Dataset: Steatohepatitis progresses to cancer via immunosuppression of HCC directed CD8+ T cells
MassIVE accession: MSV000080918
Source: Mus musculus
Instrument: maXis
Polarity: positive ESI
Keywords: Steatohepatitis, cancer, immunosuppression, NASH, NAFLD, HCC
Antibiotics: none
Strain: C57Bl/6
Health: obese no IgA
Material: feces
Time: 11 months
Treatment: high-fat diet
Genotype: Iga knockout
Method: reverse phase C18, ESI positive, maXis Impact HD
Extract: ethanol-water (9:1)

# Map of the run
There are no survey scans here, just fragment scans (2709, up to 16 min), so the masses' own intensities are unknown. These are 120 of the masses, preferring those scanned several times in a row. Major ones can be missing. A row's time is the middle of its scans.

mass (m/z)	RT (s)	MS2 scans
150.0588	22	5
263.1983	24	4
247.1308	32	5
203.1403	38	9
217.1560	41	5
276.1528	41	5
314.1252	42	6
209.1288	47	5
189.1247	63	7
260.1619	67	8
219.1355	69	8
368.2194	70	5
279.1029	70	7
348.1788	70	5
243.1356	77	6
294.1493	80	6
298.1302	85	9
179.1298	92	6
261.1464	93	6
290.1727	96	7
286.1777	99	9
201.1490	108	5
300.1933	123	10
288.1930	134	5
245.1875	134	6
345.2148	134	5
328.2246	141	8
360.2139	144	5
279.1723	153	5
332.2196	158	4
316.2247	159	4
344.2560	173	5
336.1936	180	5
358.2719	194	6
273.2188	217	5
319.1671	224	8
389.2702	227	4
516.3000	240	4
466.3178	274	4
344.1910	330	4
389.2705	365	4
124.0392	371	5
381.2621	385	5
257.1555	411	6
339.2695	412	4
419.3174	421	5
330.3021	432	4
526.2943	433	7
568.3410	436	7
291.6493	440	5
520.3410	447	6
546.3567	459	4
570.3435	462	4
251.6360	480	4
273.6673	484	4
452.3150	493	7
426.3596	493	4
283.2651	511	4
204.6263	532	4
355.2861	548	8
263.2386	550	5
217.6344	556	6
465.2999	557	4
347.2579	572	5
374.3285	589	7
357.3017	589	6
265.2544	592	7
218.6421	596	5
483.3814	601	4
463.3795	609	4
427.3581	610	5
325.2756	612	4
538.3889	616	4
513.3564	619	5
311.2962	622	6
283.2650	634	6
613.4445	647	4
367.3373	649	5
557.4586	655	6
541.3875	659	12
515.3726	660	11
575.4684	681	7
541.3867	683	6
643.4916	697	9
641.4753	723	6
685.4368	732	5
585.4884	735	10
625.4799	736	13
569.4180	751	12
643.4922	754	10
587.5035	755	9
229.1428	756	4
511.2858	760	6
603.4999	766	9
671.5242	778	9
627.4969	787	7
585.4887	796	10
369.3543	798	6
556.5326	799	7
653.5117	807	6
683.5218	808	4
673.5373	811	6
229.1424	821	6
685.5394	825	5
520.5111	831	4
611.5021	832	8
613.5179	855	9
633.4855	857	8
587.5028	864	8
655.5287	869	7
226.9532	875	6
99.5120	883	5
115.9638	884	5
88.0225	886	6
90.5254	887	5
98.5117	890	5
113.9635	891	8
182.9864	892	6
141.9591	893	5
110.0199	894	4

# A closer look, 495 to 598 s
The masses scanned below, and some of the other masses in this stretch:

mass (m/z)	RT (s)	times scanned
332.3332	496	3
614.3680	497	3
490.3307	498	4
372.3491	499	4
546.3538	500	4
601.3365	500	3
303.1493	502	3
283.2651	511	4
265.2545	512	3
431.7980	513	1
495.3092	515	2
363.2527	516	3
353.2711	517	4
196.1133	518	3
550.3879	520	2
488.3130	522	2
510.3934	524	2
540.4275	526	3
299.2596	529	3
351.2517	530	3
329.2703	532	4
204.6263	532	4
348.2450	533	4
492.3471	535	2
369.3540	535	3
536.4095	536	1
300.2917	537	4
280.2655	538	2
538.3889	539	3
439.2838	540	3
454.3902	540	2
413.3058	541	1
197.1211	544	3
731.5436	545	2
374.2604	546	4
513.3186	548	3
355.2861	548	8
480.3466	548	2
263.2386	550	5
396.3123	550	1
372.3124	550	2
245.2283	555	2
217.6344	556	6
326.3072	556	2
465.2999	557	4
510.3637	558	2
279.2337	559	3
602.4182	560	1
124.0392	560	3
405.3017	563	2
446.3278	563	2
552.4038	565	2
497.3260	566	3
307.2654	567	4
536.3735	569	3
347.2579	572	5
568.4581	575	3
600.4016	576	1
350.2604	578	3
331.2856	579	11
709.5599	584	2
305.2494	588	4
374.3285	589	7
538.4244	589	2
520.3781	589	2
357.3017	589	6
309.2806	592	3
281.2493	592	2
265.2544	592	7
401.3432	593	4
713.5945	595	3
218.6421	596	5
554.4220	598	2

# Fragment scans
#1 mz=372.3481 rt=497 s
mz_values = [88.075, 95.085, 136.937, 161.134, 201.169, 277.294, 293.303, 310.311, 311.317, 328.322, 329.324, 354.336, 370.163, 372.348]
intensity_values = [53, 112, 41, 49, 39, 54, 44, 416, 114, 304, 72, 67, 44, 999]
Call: Ion formula C22H46NO3+; adduct and structure open. (p = 0.94).
Annotated peaks:
m/z 372.348 C22H46NO3+ precursor
m/z 354.336 C22H44NO2+
m/z 328.322 C20H42NO2+
m/z 310.311 C20H40NO+
m/z 95.085 C7H11+
m/z 88.075 C4H10NO+

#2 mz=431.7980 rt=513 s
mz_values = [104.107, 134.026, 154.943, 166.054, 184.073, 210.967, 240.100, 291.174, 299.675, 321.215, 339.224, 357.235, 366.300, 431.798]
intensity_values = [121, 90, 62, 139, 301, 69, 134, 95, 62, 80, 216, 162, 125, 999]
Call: Low-mass fragments fit 104.107 C5H14NO+. Commonly read as 104.107 (choline), though other structures fit. No confident formula. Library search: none.

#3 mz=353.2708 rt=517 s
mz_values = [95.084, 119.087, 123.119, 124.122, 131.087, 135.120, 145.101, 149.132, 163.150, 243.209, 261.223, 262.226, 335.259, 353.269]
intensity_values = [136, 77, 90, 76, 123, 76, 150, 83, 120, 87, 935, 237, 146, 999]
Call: C21H37O4+; most likely C21H36O4 as [M+H]+. No structure assigned. (p = 0.74).
Annotated peaks:
m/z 353.269 C21H37O4+ precursor
m/z 335.259 C21H35O3+
m/z 261.223 C18H29O+
m/z 243.209 C18H27+
m/z 149.132 C11H17+
m/z 145.101 C11H13+
m/z 131.087 C10H11+
m/z 95.084 C7H11+

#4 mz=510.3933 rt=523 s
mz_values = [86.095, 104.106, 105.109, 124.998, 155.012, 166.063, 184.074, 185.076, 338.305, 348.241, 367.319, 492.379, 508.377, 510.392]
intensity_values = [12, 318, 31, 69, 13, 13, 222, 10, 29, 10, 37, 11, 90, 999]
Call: [M+H]+ of C26H56NO6P. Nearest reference: LPC O-18:0; the fit is partial. (ether lysophosphatidylcholine).
Annotated peaks:
m/z 510.392 C26H57NO6P+ precursor
m/z 492.379 C26H55NO5P+
m/z 184.074 C5H15NO4P+
m/z 104.106 C5H14NO+

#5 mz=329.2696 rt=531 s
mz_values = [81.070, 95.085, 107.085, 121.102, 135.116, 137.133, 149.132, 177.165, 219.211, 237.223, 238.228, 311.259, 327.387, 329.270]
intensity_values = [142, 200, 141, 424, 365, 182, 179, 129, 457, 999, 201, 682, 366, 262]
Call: Ion formula C19H37O4+; adduct and structure open. (p = 1.00).
Annotated peaks:
m/z 329.270 C19H37O4+ precursor
m/z 311.259 C19H35O3+
m/z 237.223 C16H29O+
m/z 219.211 C16H27+
m/z 177.165 C13H21+
m/z 149.132 C11H17+
m/z 137.133 C10H17+
m/z 121.102 C9H13+
m/z 107.085 C8H11+
m/z 95.085 C7H11+
m/z 81.070 C6H9+

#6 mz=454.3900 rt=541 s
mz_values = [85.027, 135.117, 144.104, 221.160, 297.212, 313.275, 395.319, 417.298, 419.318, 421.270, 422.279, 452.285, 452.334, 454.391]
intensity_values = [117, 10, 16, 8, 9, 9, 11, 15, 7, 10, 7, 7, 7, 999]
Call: Ion formula C27H52NO4+; adduct and structure open. (p = 0.97).
Annotated peaks:
m/z 454.391 C27H52NO4+ precursor
m/z 395.319 C24H43O4+
m/z 313.275 C19H37O3+
m/z 135.117 C10H15+
m/z 85.027 C4H5O2+

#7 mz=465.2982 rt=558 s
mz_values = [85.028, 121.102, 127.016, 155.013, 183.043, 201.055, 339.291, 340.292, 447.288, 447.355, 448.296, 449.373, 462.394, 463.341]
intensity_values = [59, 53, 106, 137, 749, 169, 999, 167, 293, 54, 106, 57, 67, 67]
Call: C23H46O7P+; most likely C23H45O7P as [M+H]+. No structure assigned. (p = 0.94). Likely class: Glycerophospholipids.
Annotated peaks:
m/z 447.288 C23H44O6P+
m/z 339.291 C21H39O3+
m/z 127.016 C2H8O4P+
m/z 121.102 C9H13+
m/z 85.028 C4H5O2+
Possible structures for C23H45O7P [M+H]+ (probability):
CCCCCCCCC=CCCCCCCCC(=O)OCC(O)COP(=O)(O)OCC: 0.50
CCCCCCCCC=CCCCCCCCC(=O)OCC(O)COP(=O)(OC)OC: 0.18
none of these: 0.32

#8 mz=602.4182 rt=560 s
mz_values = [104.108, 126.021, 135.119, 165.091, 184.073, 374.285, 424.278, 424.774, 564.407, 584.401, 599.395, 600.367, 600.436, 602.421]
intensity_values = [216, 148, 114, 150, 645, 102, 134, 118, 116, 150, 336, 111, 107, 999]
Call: LPC 24:3, C32H60NO7P, [M+H]+; lysophosphatidylcholine by its class-specific fragments.
Annotated peaks:
m/z 602.421 C32H61NO7P+ precursor
m/z 564.407 C29H59NO7P+
m/z 184.073 C5H15NO4P+
m/z 165.091 C10H13O2+
m/z 104.108 C5H14NO+

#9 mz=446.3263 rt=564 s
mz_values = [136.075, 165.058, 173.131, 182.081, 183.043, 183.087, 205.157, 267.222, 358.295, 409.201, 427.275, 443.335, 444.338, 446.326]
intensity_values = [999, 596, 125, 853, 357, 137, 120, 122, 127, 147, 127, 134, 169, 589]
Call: Ion formula C27H44NO4+; adduct and structure open. (p = 0.97). Likely class: Carboxylic acids and derivatives.
Annotated peaks:
m/z 446.326 C27H44NO4+ precursor
m/z 358.295 C20H40NO4+
m/z 183.043 C12H7O2+
m/z 182.081 C9H12NO3+
m/z 165.058 C12H7N+•
m/z 136.075 C8H10NO+

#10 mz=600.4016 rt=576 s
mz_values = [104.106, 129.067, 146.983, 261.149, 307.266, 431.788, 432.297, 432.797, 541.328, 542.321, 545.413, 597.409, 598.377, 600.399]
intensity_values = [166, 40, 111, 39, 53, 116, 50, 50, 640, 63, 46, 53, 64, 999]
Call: Probably LPC 22:1, C30H60NO7P, as [M+Na]+. (p = 0.74).
Annotated peaks:
m/z 600.399 C30H60NNaO7P+ precursor
m/z 542.321 C26H50NNaO7P+
m/z 541.328 C27H51NaO7P+
m/z 261.149 C16H21O3+
m/z 146.983 C4H4O4P+
m/z 104.106 C5H14NO+

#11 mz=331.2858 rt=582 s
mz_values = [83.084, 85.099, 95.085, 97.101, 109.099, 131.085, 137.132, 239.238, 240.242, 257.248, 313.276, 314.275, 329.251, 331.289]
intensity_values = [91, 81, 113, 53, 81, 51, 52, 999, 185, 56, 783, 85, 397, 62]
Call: Tentatively the lipid MG 16:0 (C19H38O4, [M+H]+). (p = 0.65).
Annotated peaks:
m/z 313.276 C19H37O3+
m/z 257.248 C16H33O2+
m/z 239.238 C16H31O+
m/z 137.132 C10H17+
m/z 131.085 C10H11+
m/z 97.101 C7H13+
m/z 95.085 C7H11+

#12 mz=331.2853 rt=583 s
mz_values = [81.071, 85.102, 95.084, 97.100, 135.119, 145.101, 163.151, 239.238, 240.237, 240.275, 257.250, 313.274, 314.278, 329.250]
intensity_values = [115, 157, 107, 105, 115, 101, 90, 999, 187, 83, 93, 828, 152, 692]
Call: Tentatively the lipid MG 16:0 (C19H38O4, [M+H]+). (p = 0.63).
Annotated peaks:
m/z 313.274 C19H37O3+
m/z 257.250 C16H33O2+
m/z 239.238 C16H31O+
m/z 145.101 C11H13+
m/z 97.100 C7H13+
m/z 85.102 C6H13+
m/z 81.071 C6H9+

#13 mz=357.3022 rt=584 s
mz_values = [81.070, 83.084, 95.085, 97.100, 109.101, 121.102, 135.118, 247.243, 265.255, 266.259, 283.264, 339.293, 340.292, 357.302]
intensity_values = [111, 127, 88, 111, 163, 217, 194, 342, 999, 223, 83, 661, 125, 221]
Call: Ion formula C21H41O4+; adduct and structure open.

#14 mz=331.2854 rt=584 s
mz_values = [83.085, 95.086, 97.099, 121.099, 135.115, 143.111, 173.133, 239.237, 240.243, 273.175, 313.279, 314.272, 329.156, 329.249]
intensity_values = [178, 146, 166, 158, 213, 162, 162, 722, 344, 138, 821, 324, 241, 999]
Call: Ion formula C19H39O4+; adduct and structure open. Some main peaks are unassigned, so the spectrum may be mixed.

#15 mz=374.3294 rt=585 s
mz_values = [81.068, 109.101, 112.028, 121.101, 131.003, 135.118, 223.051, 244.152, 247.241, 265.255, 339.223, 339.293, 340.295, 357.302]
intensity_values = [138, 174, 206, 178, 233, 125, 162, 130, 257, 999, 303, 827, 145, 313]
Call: Ion formula C21H44NO4+; adduct and structure open. This scan alone may not settle the call.

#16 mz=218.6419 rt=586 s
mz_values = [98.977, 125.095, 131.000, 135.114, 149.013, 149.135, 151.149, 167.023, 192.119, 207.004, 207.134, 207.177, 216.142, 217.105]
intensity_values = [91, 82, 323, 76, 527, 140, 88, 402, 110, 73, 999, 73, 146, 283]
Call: No confident formula. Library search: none.

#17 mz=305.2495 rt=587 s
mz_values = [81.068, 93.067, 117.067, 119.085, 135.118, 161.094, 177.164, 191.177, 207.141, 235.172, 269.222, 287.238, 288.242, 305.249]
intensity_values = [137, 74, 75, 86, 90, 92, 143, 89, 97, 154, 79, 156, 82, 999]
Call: Ion formula C20H33O2+; adduct and structure open.

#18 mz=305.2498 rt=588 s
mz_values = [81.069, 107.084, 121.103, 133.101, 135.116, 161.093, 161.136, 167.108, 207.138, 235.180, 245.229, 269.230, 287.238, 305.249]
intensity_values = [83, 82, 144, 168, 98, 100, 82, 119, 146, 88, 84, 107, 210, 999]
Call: Ion formula C20H33O2+; adduct and structure open. This scan alone may not settle the call.

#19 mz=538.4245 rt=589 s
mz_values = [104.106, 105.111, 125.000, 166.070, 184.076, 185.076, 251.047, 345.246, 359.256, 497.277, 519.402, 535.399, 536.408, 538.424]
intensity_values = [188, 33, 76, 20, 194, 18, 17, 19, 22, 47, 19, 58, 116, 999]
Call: C28H61NO6P+; most likely C28H60NO6P as [M+H]+. No structure assigned.

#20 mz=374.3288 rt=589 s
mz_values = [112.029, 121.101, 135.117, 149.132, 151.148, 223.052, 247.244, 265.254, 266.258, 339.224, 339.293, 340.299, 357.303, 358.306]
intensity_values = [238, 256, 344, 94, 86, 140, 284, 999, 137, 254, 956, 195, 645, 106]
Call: Ion formula C21H44NO4+; adduct and structure open. This scan alone may not settle the call.

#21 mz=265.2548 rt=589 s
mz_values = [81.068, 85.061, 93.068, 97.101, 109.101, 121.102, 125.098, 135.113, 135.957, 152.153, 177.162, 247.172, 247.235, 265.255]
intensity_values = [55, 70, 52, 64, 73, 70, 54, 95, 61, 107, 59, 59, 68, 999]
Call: Ion formula C18H33O+; adduct and structure open. This scan alone may not settle the call.

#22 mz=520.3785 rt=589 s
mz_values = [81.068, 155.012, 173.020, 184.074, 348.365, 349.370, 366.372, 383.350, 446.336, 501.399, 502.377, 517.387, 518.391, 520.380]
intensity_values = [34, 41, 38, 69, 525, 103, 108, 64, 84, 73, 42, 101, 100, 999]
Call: Best ion formula, uncertain: C27H55NO6P+. (p = 0.56). Likely class: Glycerophospholipids.
Annotated peaks:
m/z 520.380 C27H55NO6P+ precursor
m/z 383.350 C24H47O3+
m/z 366.372 C24H48NO+
m/z 348.365 C24H46N+
m/z 184.074 C5H15NO4P+
m/z 173.020 C3H10O6P+

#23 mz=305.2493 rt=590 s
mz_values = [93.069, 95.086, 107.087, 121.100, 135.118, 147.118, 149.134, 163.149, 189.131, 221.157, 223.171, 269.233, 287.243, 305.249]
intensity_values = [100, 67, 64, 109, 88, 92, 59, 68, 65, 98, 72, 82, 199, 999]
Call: Ion formula C20H33O2+; adduct and structure open. This scan alone may not settle the call.

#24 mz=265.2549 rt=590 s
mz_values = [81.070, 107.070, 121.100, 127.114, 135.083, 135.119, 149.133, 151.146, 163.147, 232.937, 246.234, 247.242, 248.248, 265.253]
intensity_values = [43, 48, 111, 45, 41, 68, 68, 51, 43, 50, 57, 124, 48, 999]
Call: Best ion formula, uncertain: C18H33O+. May be an in-source fragment.

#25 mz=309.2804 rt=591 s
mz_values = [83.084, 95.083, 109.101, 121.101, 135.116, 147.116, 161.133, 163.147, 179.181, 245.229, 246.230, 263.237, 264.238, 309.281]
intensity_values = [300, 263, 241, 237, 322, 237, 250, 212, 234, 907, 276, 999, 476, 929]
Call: C20H37O2+; most likely C20H36O2 as [M+H]+. No structure assigned. (p = 0.95). Likely class: Fatty Acyls.
Annotated peaks:
m/z 309.281 C20H37O2+ precursor
m/z 263.237 C18H31O+
m/z 163.147 C12H19+
m/z 161.133 C12H17+
m/z 147.116 C11H15+
m/z 135.116 C10H15+
m/z 121.101 C9H13+
m/z 109.101 C8H13+

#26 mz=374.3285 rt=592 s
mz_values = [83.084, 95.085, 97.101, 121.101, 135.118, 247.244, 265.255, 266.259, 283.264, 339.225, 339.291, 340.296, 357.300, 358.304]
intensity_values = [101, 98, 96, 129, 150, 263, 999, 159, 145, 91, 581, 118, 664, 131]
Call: Ion formula C21H44NO4+; adduct and structure open. (p = 1.00). Likely class: Glycerolipids.
Annotated peaks:
m/z 357.300 C21H41O4+
m/z 339.291 C21H39O3+
m/z 283.264 C18H35O2+
m/z 247.244 C18H31+
m/z 135.118 C10H15+
m/z 121.101 C9H13+
m/z 97.101 C7H13+
m/z 95.085 C7H11+
m/z 83.084 C6H11+

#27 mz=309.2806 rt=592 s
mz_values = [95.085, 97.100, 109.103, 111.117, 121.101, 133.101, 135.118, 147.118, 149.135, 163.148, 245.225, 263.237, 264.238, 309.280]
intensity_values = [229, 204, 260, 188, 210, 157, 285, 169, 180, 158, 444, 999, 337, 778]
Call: Tentatively the lipid FA 18:2 ethyl ester (C20H36O2, [M+H]+). This scan alone may not settle the call. (p = 0.69).
Annotated peaks:
m/z 309.280 C20H37O2+ precursor
m/z 263.237 C18H31O+
m/z 245.225 C18H29+
m/z 163.148 C12H19+
m/z 133.101 C10H13+
m/z 121.101 C9H13+
m/z 111.117 C8H15+
m/z 95.085 C7H11+

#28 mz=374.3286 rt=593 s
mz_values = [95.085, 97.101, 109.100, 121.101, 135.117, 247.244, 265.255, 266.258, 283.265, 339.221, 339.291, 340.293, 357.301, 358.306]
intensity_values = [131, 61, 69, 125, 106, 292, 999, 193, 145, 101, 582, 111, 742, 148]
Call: Ion formula C21H44NO4+; adduct and structure open. (p = 1.00). Likely class: Glycerolipids.
Annotated peaks:
m/z 357.301 C21H41O4+
m/z 339.291 C21H39O3+
m/z 283.265 C18H35O2+
m/z 247.244 C18H31+
m/z 135.117 C10H15+
m/z 121.101 C9H13+
m/z 109.100 C8H13+
m/z 97.101 C7H13+
m/z 95.085 C7H11+

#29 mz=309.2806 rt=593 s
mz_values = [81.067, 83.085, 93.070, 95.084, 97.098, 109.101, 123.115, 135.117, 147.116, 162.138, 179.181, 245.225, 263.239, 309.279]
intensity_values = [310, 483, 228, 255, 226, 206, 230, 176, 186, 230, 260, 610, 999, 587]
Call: Tentatively the lipid FA 18:2 ethyl ester (C20H36O2, [M+H]+). This scan alone may not settle the call. (p = 0.69).
Annotated peaks:
m/z 309.279 C20H37O2+ precursor
m/z 263.239 C18H31O+
m/z 245.225 C18H29+
m/z 147.116 C11H15+
m/z 135.117 C10H15+
m/z 109.101 C8H13+
m/z 93.070 C7H9+
m/z 83.085 C6H11+

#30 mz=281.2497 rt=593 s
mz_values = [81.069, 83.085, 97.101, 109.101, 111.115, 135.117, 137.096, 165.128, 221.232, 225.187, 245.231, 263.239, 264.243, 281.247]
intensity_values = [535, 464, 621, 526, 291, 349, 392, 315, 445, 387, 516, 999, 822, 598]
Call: Tentatively the lipid FA 18:2 (C18H32O2, [M+H]+). (p = 0.54).
Annotated peaks:
m/z 281.247 C18H33O2+ precursor
m/z 263.239 C18H31O+
m/z 165.128 C11H17O+
m/z 137.096 C9H13O+
m/z 135.117 C10H15+
m/z 109.101 C8H13+
m/z 97.101 C7H13+
m/z 83.085 C6H11+
m/z 81.069 C6H9+

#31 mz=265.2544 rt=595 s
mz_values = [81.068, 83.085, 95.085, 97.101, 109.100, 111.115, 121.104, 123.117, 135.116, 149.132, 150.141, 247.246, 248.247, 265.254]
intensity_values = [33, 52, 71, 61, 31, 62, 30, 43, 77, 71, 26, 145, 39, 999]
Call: Ion formula C18H33O+; adduct and structure open. This scan alone may not settle the call.

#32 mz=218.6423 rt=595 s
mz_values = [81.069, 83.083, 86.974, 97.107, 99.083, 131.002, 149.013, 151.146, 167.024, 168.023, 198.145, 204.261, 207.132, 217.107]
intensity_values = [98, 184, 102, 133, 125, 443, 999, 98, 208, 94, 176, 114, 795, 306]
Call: No confident formula. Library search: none.

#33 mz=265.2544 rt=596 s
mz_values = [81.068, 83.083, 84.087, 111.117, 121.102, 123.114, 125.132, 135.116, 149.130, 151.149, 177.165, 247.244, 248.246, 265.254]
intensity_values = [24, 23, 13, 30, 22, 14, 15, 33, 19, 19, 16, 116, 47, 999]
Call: Ion formula C18H33O+; adduct and structure open.

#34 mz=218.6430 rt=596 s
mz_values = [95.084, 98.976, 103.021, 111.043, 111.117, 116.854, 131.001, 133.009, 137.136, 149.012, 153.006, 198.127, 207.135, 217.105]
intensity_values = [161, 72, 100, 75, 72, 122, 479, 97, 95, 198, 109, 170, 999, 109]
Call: No confident formula. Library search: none.

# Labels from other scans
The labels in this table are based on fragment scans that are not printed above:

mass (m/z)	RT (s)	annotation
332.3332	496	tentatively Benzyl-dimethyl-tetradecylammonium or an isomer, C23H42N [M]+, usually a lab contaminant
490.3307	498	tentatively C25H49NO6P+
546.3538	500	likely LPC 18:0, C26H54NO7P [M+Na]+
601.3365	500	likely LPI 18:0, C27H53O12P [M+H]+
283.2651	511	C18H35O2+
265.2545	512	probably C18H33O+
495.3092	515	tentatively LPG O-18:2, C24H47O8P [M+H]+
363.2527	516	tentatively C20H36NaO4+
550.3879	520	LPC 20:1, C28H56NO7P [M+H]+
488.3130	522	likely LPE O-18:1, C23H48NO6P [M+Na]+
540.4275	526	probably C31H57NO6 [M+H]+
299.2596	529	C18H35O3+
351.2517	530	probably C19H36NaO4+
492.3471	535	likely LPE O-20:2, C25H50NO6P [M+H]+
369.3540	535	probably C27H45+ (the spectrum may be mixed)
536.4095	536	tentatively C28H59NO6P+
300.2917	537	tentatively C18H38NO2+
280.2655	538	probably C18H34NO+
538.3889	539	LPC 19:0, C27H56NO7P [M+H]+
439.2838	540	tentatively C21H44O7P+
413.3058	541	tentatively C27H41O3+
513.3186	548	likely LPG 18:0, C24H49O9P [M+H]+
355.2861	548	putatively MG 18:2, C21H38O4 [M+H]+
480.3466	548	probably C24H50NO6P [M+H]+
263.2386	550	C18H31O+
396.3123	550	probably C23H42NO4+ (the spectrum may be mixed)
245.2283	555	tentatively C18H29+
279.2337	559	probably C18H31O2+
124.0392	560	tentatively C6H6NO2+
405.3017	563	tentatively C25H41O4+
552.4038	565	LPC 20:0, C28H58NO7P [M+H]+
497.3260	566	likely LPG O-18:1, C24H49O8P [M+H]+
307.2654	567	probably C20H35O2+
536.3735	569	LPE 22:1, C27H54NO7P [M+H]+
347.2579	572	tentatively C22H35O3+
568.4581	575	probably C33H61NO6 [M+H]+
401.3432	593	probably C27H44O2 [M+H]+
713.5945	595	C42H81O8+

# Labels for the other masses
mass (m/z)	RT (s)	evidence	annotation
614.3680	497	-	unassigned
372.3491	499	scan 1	C22H46NO3+
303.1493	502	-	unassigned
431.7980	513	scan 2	unassigned
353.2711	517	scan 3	probably C21H36O4 [M+H]+
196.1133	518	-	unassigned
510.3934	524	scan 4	tentatively LPC O-18:0 or an isomer, C26H56NO6P [M+H]+
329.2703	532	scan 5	C19H37O4+
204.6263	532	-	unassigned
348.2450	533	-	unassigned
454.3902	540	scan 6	C27H52NO4+
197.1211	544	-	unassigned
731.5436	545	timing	probably [2M+Na]+ of the molecule that gives 355.2861 (putatively MG 18:2)
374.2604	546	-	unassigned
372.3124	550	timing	probably [M+NH4]+ of the molecule that gives 355.2861 (putatively MG 18:2)
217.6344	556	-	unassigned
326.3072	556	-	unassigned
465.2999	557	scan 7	probably C23H45O7P [M+H]+
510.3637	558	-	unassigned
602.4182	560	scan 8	LPC 24:3, C32H60NO7P [M+H]+
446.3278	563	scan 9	C27H44NO4+
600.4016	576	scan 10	likely LPC 22:1, C30H60NO7P [M+Na]+
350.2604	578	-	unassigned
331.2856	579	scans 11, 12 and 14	tentatively MG 16:0, C19H38O4 [M+H]+
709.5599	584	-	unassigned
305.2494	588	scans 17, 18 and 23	probably C20H33O2+
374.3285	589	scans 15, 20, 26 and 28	probably C21H44NO4+
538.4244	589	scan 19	probably C28H60NO6P [M+H]+
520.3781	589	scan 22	tentatively C27H55NO6P+
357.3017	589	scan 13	probably C21H41O4+
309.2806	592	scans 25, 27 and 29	tentatively FA 18:2 ethyl ester, C20H36O2 [M+H]+
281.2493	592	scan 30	tentatively FA 18:2, C18H32O2 [M+H]+
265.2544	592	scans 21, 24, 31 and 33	probably C18H33O+
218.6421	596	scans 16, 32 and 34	unassigned
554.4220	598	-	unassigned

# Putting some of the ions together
- At 548 s, 3 masses probably come from one molecule, putatively MG 18:2 (C21H38O4): 355.2861 [M+H]+, 372.3124 [M+NH4]+ and 731.5436 [2M+Na]+.